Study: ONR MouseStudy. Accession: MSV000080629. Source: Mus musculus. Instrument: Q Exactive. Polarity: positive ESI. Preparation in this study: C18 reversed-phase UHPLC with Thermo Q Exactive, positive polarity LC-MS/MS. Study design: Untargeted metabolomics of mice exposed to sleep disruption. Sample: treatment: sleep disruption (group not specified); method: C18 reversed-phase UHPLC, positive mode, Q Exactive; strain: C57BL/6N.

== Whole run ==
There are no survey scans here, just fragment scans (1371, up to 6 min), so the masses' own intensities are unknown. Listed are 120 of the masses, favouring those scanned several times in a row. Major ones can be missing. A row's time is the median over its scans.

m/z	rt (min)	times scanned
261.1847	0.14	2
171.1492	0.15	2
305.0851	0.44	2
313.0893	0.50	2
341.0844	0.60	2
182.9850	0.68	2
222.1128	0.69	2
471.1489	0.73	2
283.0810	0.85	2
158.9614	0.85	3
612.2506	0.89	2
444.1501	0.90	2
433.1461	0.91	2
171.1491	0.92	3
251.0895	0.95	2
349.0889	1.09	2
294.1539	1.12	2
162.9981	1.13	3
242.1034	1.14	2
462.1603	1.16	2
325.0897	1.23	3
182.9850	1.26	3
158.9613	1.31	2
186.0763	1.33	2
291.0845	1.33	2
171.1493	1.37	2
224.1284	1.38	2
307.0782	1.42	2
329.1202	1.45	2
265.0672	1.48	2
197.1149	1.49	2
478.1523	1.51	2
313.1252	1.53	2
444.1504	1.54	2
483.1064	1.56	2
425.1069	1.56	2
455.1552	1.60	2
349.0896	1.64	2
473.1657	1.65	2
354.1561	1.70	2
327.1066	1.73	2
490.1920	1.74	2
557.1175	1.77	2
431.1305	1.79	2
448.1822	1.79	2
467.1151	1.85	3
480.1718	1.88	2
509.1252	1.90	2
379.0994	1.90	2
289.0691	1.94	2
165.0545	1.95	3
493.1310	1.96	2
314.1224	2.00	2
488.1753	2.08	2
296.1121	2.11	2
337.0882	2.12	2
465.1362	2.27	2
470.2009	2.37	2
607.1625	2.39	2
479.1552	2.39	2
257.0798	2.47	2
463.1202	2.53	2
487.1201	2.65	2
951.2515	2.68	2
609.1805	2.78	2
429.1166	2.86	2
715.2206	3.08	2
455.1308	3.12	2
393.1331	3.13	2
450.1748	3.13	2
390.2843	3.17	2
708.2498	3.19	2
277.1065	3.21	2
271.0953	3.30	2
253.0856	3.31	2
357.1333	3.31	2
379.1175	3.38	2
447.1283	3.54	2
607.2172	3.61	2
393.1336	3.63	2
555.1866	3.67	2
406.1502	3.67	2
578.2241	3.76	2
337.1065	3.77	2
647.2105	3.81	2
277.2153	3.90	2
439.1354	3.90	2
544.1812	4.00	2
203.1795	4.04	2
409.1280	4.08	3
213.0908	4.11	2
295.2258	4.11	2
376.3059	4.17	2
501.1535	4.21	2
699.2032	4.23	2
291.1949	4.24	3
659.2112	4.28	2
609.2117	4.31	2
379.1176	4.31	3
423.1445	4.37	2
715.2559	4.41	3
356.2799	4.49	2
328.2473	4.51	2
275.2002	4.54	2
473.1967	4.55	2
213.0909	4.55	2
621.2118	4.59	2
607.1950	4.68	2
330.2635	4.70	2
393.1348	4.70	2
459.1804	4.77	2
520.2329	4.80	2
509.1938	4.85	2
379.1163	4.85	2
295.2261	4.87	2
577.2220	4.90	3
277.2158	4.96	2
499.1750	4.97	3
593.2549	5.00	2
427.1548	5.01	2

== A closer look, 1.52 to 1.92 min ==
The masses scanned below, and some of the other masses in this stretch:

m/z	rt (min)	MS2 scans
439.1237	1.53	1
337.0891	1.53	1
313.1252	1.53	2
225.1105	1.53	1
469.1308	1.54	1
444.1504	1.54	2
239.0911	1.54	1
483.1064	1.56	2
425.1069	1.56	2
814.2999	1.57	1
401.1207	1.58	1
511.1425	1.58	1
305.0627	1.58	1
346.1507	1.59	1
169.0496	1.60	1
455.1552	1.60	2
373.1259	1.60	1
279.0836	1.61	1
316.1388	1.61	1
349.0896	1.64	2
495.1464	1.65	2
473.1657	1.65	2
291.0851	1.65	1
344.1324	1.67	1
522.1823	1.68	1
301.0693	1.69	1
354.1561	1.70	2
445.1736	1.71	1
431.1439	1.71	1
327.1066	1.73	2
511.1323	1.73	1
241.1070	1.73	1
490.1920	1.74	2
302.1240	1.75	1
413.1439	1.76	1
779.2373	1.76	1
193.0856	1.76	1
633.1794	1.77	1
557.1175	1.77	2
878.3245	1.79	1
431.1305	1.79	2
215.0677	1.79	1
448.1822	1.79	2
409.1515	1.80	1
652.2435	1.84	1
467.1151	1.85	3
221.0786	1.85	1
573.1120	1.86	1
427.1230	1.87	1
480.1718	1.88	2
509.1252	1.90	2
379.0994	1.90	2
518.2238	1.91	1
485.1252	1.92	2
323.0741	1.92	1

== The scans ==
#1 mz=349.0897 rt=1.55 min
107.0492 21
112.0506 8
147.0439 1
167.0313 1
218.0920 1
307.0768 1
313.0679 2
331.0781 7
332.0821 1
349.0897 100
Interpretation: C15H18NaO8+; most likely C15H18O8 as [M+Na]+. No structure assigned. This scan alone may not settle the call. (p = 0.76).
Assigned peaks: 107.0492 C7H7O+; 331.0781 C15H16NaO7+ (H2O lost); 349.0897 C15H18NaO8+ (precursor)
Chance of each structure for C15H18O8 [M+Na]+: 0.06 O=C(C=Cc1ccccc1O)OC1OC(CO)C(O)C(O)C1O; 0.04 O=C(O)C=Cc1ccccc1OC1OC(CO)C(O)C(O)C1O; 0.04 O=C(O)C=Cc1ccc(OC2OC(CO)C(O)C(O)C2O)cc1; 0.03 Coumaroyl Hexoside, O=C(C=Cc1ccc(O)cc1)OC1OC(CO)C(O)C(O)C1O; 0.83 something else

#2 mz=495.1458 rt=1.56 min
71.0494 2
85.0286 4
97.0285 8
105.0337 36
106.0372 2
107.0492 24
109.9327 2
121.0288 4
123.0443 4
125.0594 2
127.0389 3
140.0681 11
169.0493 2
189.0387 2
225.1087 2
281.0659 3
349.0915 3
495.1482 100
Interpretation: C21H28NaO12+; most likely C21H28O12 as [M+Na]+. No structure assigned. This ion alone may not settle the call. (p = 0.93).
Assigned peaks: 71.0494 C4H7O+; 85.0286 C4H5O2+; 97.0285 C5H5O2+; 105.0337 C7H5O+; 107.0492 C7H7O+; 121.0288 C7H5O2+; 123.0443 C7H7O2+; 125.0594 C7H9O2+; 127.0389 C6H7O3+; 169.0493 C8H9O4+; 189.0387 C7H9O6+; 225.1087 C10H18NaO4+; 281.0659 C13H13O7+; 495.1482 C21H28NaO12+ (precursor)

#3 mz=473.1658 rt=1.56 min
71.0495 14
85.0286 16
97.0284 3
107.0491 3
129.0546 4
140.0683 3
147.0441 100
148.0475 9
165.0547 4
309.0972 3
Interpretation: Appears at about the same time as scan 2, and the two masses fit one molecule, C21H28O12, as [M+Na]+ there and [M+H]+ here. The ion is then C21H29O12+.
Assigned peaks: 71.0495 C4H7O+; 85.0286 C4H5O2+; 165.0547 C9H9O3+

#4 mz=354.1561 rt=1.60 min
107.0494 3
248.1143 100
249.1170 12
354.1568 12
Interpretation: Tentative composition C18H20N5O3+. This ion alone may not settle the call. (p = 0.73).
Assigned peaks: 248.1143 C11H14N5O2+; 354.1568 C18H20N5O3+ (precursor)

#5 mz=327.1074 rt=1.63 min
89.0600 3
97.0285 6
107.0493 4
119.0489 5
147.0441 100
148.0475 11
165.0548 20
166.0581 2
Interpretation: [M+H]+ of C15H18O8; probably Coumaroyl Hexoside, O=C(C=Cc1ccc(O)cc1)OC1OC(CO)C(O)C(O)C1O or a near isomer. (p = 0.79). Class: Cinnamic acids and derivatives.
Assigned peaks: 97.0285 C5H5O2+; 119.0489 C8H7O+; 165.0548 C9H9O3+
Chance of each structure for C15H18O8 [M+H]+: 0.32 Coumaroyl Hexoside, O=C(C=Cc1ccc(O)cc1)OC1OC(CO)C(O)C(O)C1O; 0.07 O=C(O)C=Cc1ccc(OC2OC(CO)C(O)C(O)C2O)cc1; 0.04 O=C(C=Cc1ccccc1O)OC1OC(CO)C(O)C(O)C1O; 0.03 O=C(C=Cc1ccc(O)cc1)OCC1OC(O)C(O)C(O)C1O; 0.03 O=c1ccc2c(o1)CC(OC1OC(CO)C(O)C(O)C1O)C=C2; 0.51 something else

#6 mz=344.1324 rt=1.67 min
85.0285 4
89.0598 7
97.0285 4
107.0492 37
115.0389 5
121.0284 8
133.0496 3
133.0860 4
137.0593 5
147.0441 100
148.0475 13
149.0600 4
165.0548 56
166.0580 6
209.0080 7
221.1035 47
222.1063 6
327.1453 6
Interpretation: Comes out with scan 5, and together they fit one molecule, C15H18O8, as [M+H]+ there and [M+NH4]+ here. That would make the ion C15H22NO8+.
Assigned peaks: 85.0285 C4H5O2+; 89.0598 C4H9O2+; 107.0492 C7H7O+; 115.0389 C5H7O3+; 121.0284 C7H5O2+; 133.0860 C6H13O3+; 137.0593 C8H9O2+; 165.0548 C9H9O3+; 221.1035 C9H17O6+
Chance of each structure for C15H18O8 [M+NH4]+: 0.05 O=C(C=Cc1ccccc1O)OC1OC(CO)C(O)C(O)C1O; 0.04 Coumaroyl Hexoside, O=C(C=Cc1ccc(O)cc1)OC1OC(CO)C(O)C(O)C1O; 0.03 O=C(O)C=Cc1ccccc1OC1OC(CO)C(O)C(O)C1O; 0.88 something else

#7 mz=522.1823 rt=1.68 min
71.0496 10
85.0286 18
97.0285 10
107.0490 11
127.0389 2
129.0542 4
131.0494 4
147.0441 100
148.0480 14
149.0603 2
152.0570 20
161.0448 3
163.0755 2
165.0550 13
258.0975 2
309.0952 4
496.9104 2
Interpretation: Tentative composition C21H32NO14+. (p = 0.60).
Assigned peaks: 71.0496 C4H7O+; 85.0286 C4H5O2+; 97.0285 C5H5O2+; 107.0490 C7H7O+; 131.0494 C9H7O+; 165.0550 C9H9O3+; 309.0952 C15H17O7+
Chance of each structure for C21H28O14 [M+NH4]+: 0.12 O=C(C=Cc1ccc(O)cc1)C1(O)C(O)C(O)OC(CO)(OC2OC(CO)C(O)C(O)C2O)C1O; 0.03 O=C(C=Cc1ccc(O)cc1)C(=O)C(O)C(O)(OC1OC(CO)C(O)C(O)C1O)C(O)C(O)CO; 0.85 something else

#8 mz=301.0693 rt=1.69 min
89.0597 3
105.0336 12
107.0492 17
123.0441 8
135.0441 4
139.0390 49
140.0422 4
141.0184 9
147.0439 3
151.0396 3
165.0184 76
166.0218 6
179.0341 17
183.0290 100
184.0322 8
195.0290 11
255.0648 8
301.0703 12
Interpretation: Ion formula C16H13O6+; adduct and structure open. (p = 1.00).
Assigned peaks: 105.0336 C7H5O+; 107.0492 C7H7O+; 123.0441 C7H7O2+; 139.0390 C7H7O3+; 141.0184 C6H5O4+; 165.0184 C8H5O4+; 179.0341 C9H7O4+; 183.0290 C8H7O5+; 195.0290 C9H7O5+; 255.0648 C15H11O4+ (CH2O2 lost); 301.0703 C16H13O6+ (precursor)

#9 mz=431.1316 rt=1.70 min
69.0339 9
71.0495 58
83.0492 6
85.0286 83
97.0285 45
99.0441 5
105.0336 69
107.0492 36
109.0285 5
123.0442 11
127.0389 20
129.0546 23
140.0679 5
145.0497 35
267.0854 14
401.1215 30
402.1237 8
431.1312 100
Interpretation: C20H24NaO9+; most likely C20H24O9 as [M+Na]+. No structure assigned. This scan alone may not settle the call. (p = 0.76).
Assigned peaks: 69.0339 C4H5O+; 71.0495 C4H7O+; 83.0492 C5H7O+; 85.0286 C4H5O2+; 97.0285 C5H5O2+; 99.0441 C5H7O2+; 105.0336 C7H5O+; 107.0492 C7H7O+; 109.0285 C6H5O2+; 123.0442 C7H7O2+; 127.0389 C6H7O3+; 129.0546 C6H9O3+; 145.0497 C6H9O4+; 401.1215 C19H22NaO8+ (CH2O lost); 431.1312 C20H24NaO9+ (precursor)
Chance of each structure for C20H24O9 [M+Na]+: 0.12 COc1cc(C(=O)C(CO)Oc2ccc(C(O)C(O)CO)cc2OC)ccc1O (in silico); 0.88 something else

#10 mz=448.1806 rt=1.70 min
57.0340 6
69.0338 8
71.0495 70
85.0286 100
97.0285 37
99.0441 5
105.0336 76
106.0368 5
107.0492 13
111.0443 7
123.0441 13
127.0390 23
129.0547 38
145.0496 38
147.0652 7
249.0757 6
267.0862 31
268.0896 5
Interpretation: C19H30NO11+; most likely C19H26O11 as [M+NH4]+. No structure assigned. (p = 0.98). Class: Organooxygen compounds.
Assigned peaks: 57.0340 C3H5O+; 69.0338 C4H5O+; 71.0495 C4H7O+; 85.0286 C4H5O2+; 97.0285 C5H5O2+; 99.0441 C5H7O2+; 105.0336 C7H5O+; 107.0492 C7H7O+; 111.0443 C6H7O2+; 123.0441 C7H7O2+; 127.0390 C6H7O3+; 129.0547 C6H9O3+; 145.0496 C6H9O4+; 147.0652 C6H11O4+; 267.0862 C13H15O6+

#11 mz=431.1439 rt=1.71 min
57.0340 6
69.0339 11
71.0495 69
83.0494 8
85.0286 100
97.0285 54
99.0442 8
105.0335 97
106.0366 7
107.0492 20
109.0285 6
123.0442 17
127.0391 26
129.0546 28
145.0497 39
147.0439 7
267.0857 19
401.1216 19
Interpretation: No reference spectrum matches. Formula candidates: C21H23N2O8+, score 0.22. Fragments with one fitting formula: 85.0286 C4H5O2+, 71.0495 C4H7O+, 69.0339 C4H5O+, 57.0340 C3H5O+.

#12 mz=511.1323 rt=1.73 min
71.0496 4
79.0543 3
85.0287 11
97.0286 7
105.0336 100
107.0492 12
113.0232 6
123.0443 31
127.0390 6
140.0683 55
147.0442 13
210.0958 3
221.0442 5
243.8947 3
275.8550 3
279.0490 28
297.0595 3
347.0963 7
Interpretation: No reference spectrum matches. No confident formula. Fragments with one fitting formula: 113.0232 C5H5O3+, 85.0287 C4H5O2+.

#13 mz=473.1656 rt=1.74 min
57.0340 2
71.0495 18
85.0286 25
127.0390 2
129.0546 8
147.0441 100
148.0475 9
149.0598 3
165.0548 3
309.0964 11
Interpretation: Elutes with scan 2, and together they fit one molecule, C21H28O12, as [M+Na]+ there and [M+H]+ here. That would make the ion C21H29O12+.
Assigned peaks: 85.0286 C4H5O2+; 127.0390 C6H7O3+; 165.0548 C9H9O3+; 309.0964 C15H17O7+

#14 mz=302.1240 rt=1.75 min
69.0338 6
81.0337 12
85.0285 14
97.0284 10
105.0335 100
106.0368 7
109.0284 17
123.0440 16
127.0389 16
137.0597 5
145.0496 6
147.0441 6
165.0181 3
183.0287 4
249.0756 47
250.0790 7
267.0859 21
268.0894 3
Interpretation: Tentative composition C13H20NO7+. (p = 0.59).
Assigned peaks: 69.0338 C4H5O+; 81.0337 C5H5O+; 85.0285 C4H5O2+; 97.0284 C5H5O2+; 105.0335 C7H5O+; 109.0284 C6H5O2+; 123.0440 C7H7O2+; 127.0389 C6H7O3+; 137.0597 C8H9O2+; 145.0496 C6H9O4+; 249.0756 C13H13O5+ (2 H2O + NH3 lost); 267.0859 C13H15O6+ (H2O + NH3 lost)
Chance of each structure for C13H16O7 [M+NH4]+: 0.31 vacciniin, O=C(OCC1OC(O)C(O)C(O)C1O)c1ccccc1; 0.05 2,4,5-trihydroxy-6-(hydroxymethyl)oxan-3-yl benzoate, O=C(OC1C(O)OC(CO)C(O)C1O)c1ccccc1; 0.05 Benzoyl-beta-D-glucoside, O=C(OC1OC(CO)C(O)C(O)C1O)c1ccccc1; 0.04 O=C(OC1C(CO)OC(O)C(O)C1O)c1ccccc1; 0.03 O=C(OC1C(O)C(O)OC(CO)C1O)c1ccccc1; 0.52 something else

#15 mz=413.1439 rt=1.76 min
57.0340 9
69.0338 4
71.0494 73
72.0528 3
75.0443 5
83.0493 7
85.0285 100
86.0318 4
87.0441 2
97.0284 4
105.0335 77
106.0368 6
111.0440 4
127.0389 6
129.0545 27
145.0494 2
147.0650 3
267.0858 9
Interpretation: Appears at about the same time as scan 10, and the two masses fit one molecule, C19H26O11, as [M+NH4]+ there and [M+H-H2O]+ here. The ion is then C19H25O10+.
Assigned peaks: 57.0340 C3H5O+; 71.0494 C4H7O+; 75.0443 C3H7O2+; 83.0493 C5H7O+; 85.0285 C4H5O2+; 97.0284 C5H5O2+; 105.0335 C7H5O+; 111.0440 C6H7O2+; 127.0389 C6H7O3+; 129.0545 C6H9O3+; 267.0858 C13H15O6+

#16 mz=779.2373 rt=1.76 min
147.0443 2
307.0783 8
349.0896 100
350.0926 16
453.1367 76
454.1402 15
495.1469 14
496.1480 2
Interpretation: Tentative composition C34H44NaO19+. (p = 0.73).
Assigned peaks: 307.0783 C13H16NaO7+

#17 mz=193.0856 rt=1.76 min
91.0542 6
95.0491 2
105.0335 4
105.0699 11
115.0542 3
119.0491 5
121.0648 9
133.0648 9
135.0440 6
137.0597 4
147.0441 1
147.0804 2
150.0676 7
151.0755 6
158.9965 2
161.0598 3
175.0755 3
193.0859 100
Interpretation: Ion formula C11H13O3+; adduct and structure open. (p = 1.00).
Assigned peaks: 91.0542 C7H7+; 95.0491 C6H7O+ (C5H6O2 lost); 105.0335 C7H5O+ (C4H8O2 lost); 105.0699 C8H9+ (C3H4O3 lost); 115.0542 C9H7+ (C2H6O3 lost); 119.0491 C8H7O+ (C3H6O2 lost); 121.0648 C8H9O+ (C3H4O2 lost); 133.0648 C9H9O+ (C2H4O2 lost); 135.0440 C8H7O2+ (C3H6O lost); 137.0597 C8H9O2+ (C3H4O lost); 147.0804 C10H11O+ (CH2O2 lost); 150.0676 C9H10O2+•; 151.0755 C9H11O2+ (C2H2O lost); 161.0598 C10H9O2+ (CH4O lost); 175.0755 C11H11O2+ (H2O lost); 193.0859 C11H13O3+ (precursor)

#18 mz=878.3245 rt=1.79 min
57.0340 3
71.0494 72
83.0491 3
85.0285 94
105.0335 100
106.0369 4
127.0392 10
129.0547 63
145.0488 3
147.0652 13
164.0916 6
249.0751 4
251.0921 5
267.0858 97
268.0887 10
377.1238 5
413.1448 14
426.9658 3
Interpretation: Appears at about the same time as scan 10, and together they fit one molecule, C19H26O11, as [M+NH4]+ there and [2M+NH4]+ here. So this ion is probably C38H56NO22+.
Assigned peaks: 71.0494 C4H7O+; 85.0285 C4H5O2+; 105.0335 C7H5O+; 127.0392 C6H7O3+; 129.0547 C6H9O3+; 147.0652 C6H11O4+; 164.0916 C6H14NO4+; 251.0921 C13H15O5+; 267.0858 C13H15O6+; 377.1238 C19H21O8+; 413.1448 C19H25O10+

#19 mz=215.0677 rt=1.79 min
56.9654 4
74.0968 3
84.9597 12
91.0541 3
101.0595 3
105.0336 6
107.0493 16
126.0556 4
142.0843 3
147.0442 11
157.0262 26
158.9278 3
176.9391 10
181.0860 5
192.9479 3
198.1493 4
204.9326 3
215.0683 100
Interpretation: Tentative composition C11H12NaO3+.

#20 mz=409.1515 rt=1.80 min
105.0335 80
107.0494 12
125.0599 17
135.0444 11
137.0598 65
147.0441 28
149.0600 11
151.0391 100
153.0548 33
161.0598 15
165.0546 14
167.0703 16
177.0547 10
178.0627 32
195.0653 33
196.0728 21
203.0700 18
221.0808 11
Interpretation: Elutes with scan 9, and together they fit one molecule, C20H24O9, as [M+Na]+ there and [M+H]+ here. The ion is then C20H25O9+.
Assigned peaks: 105.0335 C7H5O+; 107.0494 C7H7O+; 125.0599 C7H9O2+; 135.0444 C8H7O2+; 137.0598 C8H9O2+; 149.0600 C9H9O2+; 151.0391 C8H7O3+; 153.0548 C8H9O3+; 161.0598 C10H9O2+; 165.0546 C9H9O3+; 167.0703 C9H11O3+; 177.0547 C10H9O3+; 178.0627 C10H10O3+•; 195.0653 C10H11O4+; 196.0728 C10H12O4+•; 203.0700 C12H11O3+; 221.0808 C12H13O4+
Chance of each structure for C20H24O9 [M+H]+: 0.14 COc1cc(C(=O)C(CO)Oc2ccc(C(O)C(O)CO)cc2OC)ccc1O (in silico); 0.86 something else

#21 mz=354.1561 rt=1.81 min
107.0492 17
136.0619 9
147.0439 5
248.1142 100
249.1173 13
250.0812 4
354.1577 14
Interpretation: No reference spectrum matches. No confident formula.

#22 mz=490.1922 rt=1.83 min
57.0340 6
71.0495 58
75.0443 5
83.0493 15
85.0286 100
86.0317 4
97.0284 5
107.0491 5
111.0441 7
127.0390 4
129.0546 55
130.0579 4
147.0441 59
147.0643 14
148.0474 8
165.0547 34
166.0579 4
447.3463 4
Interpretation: C21H32NO12+; most likely C21H28O12 as [M+NH4]+. No structure assigned. (p = 0.99).
Assigned peaks: 57.0340 C3H5O+; 71.0495 C4H7O+; 75.0443 C3H7O2+; 83.0493 C5H7O+; 85.0286 C4H5O2+; 97.0284 C5H5O2+; 107.0491 C7H7O+; 111.0441 C6H7O2+; 127.0390 C6H7O3+; 129.0546 C6H9O3+; 147.0643 C6H11O4+; 165.0547 C9H9O3+

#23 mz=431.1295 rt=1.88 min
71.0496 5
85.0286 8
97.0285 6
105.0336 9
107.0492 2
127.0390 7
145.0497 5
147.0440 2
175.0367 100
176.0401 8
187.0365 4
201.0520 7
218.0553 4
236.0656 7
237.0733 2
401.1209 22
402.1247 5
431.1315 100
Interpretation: C20H24NaO9+; most likely C20H24O9 as [M+Na]+. No structure assigned. (p = 0.86).
Assigned peaks: 71.0496 C4H7O+; 85.0286 C4H5O2+; 97.0285 C5H5O2+; 105.0336 C7H5O+; 127.0390 C6H7O3+; 145.0497 C6H9O4+; 175.0367 C8H8NaO3+; 187.0365 C9H8NaO3+; 201.0520 C10H10NaO3+; 401.1209 C19H22NaO8+ (CH2O lost); 431.1315 C20H24NaO9+ (precursor)
Chance of each structure for C20H24O9 [M+Na]+: 0.15 COc1cc(C(=O)C(CO)Oc2ccc(C(O)C(O)CO)cc2OC)ccc1O (in silico); 0.85 something else

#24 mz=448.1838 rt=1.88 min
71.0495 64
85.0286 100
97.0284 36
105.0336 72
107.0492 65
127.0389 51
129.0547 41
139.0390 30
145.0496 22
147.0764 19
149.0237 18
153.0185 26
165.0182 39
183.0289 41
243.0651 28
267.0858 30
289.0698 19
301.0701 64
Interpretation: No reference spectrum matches. No confident formula. Fragments with one fitting formula: 147.0764 C5H11N2O3+, 85.0286 C4H5O2+, 71.0495 C4H7O+.

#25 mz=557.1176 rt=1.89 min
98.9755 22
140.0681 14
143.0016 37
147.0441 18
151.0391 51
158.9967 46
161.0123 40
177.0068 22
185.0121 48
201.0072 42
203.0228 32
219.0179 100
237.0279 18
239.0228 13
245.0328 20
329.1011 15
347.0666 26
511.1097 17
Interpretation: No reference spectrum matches. Formula candidates: C20H31O14P2+, score 0.21.

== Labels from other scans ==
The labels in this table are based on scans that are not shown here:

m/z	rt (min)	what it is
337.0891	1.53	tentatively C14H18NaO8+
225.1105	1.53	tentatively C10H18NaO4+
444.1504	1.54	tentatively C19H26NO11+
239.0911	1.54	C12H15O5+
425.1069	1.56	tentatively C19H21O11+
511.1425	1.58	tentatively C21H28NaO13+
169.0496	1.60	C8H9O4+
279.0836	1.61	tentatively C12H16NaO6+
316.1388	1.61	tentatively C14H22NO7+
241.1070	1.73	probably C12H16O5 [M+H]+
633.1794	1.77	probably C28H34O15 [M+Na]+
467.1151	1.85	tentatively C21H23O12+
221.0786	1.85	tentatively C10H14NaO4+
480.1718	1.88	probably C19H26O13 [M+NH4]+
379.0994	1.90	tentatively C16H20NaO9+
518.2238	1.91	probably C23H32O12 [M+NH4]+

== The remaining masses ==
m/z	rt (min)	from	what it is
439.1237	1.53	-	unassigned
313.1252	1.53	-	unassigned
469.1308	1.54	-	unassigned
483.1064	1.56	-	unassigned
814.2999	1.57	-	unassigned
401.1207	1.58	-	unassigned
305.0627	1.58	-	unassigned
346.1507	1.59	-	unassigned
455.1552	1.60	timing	probably [M+H-H2O]+ of the molecule that gives 473.1657 (C21H28O12)
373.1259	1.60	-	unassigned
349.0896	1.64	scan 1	probably C15H18O8 [M+Na]+
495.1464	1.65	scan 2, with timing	probably [M+Na]+ of the molecule that gives 473.1657 (C21H28O12)
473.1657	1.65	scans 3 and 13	probably C21H28O12 [M+H]+
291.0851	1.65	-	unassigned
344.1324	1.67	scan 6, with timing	probably [M+NH4]+ of the molecule that gives 327.1066 (likely Coumaroyl Hexoside or an isomer)
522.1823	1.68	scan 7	tentatively C21H32NO14+
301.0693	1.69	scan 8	C16H13O6+
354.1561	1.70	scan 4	tentatively C18H20N5O3+
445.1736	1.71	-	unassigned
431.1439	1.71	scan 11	unassigned
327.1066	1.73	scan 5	likely Coumaroyl Hexoside or an isomer, C15H18O8 [M+H]+
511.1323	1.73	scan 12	unassigned
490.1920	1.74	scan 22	probably C21H28O12 [M+NH4]+
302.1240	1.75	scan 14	tentatively C13H20NO7+
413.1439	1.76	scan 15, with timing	probably [M+H-H2O]+ of the molecule that gives 448.1822 (C19H26O11)
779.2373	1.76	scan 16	tentatively C34H44NaO19+
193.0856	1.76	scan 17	C11H13O3+
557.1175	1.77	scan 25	unassigned
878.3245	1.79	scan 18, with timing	probably [2M+NH4]+ of the molecule that gives 448.1822 (C19H26O11)
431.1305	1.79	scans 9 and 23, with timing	probably [M+Na]+ of the molecule that gives 409.1515 (C20H24O9)
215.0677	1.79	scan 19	tentatively C11H12NaO3+
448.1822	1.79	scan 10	probably C19H26O11 [M+NH4]+
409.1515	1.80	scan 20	probably C20H24O9 [M+H]+
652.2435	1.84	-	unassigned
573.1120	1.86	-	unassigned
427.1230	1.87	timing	probably [M+H-2H2O]+ of the molecule that gives 480.1718 (C19H26O13)
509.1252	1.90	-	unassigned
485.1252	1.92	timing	probably [M+Na]+ of the molecule that gives 480.1718 (C19H26O13)
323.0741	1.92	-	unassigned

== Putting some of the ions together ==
- At 1.65 min, 3 masses probably come from one molecule, C21H28O12: 473.1657 [M+H]+, 495.1464 [M+Na]+ and 455.1552 [M+H-H2O]+.
- At 1.73 min, 2 masses probably come from one molecule, likely Coumaroyl Hexoside or an isomer (C15H18O8): 327.1066 [M+H]+ and 344.1324 [M+NH4]+.
- At 1.79 min, 3 masses probably come from one molecule, C19H26O11: 448.1822 [M+NH4]+, 413.1439 [M+H-H2O]+ and 878.3245 [2M+NH4]+.
- At 1.80 min, 2 masses probably come from one molecule, C20H24O9: 409.1515 [M+H]+ and 431.1305 [M+Na]+.
- At 1.88 min, 3 masses probably come from one molecule, C19H26O13: 480.1718 [M+NH4]+, 485.1252 [M+Na]+ and 427.1230 [M+H-2H2O]+.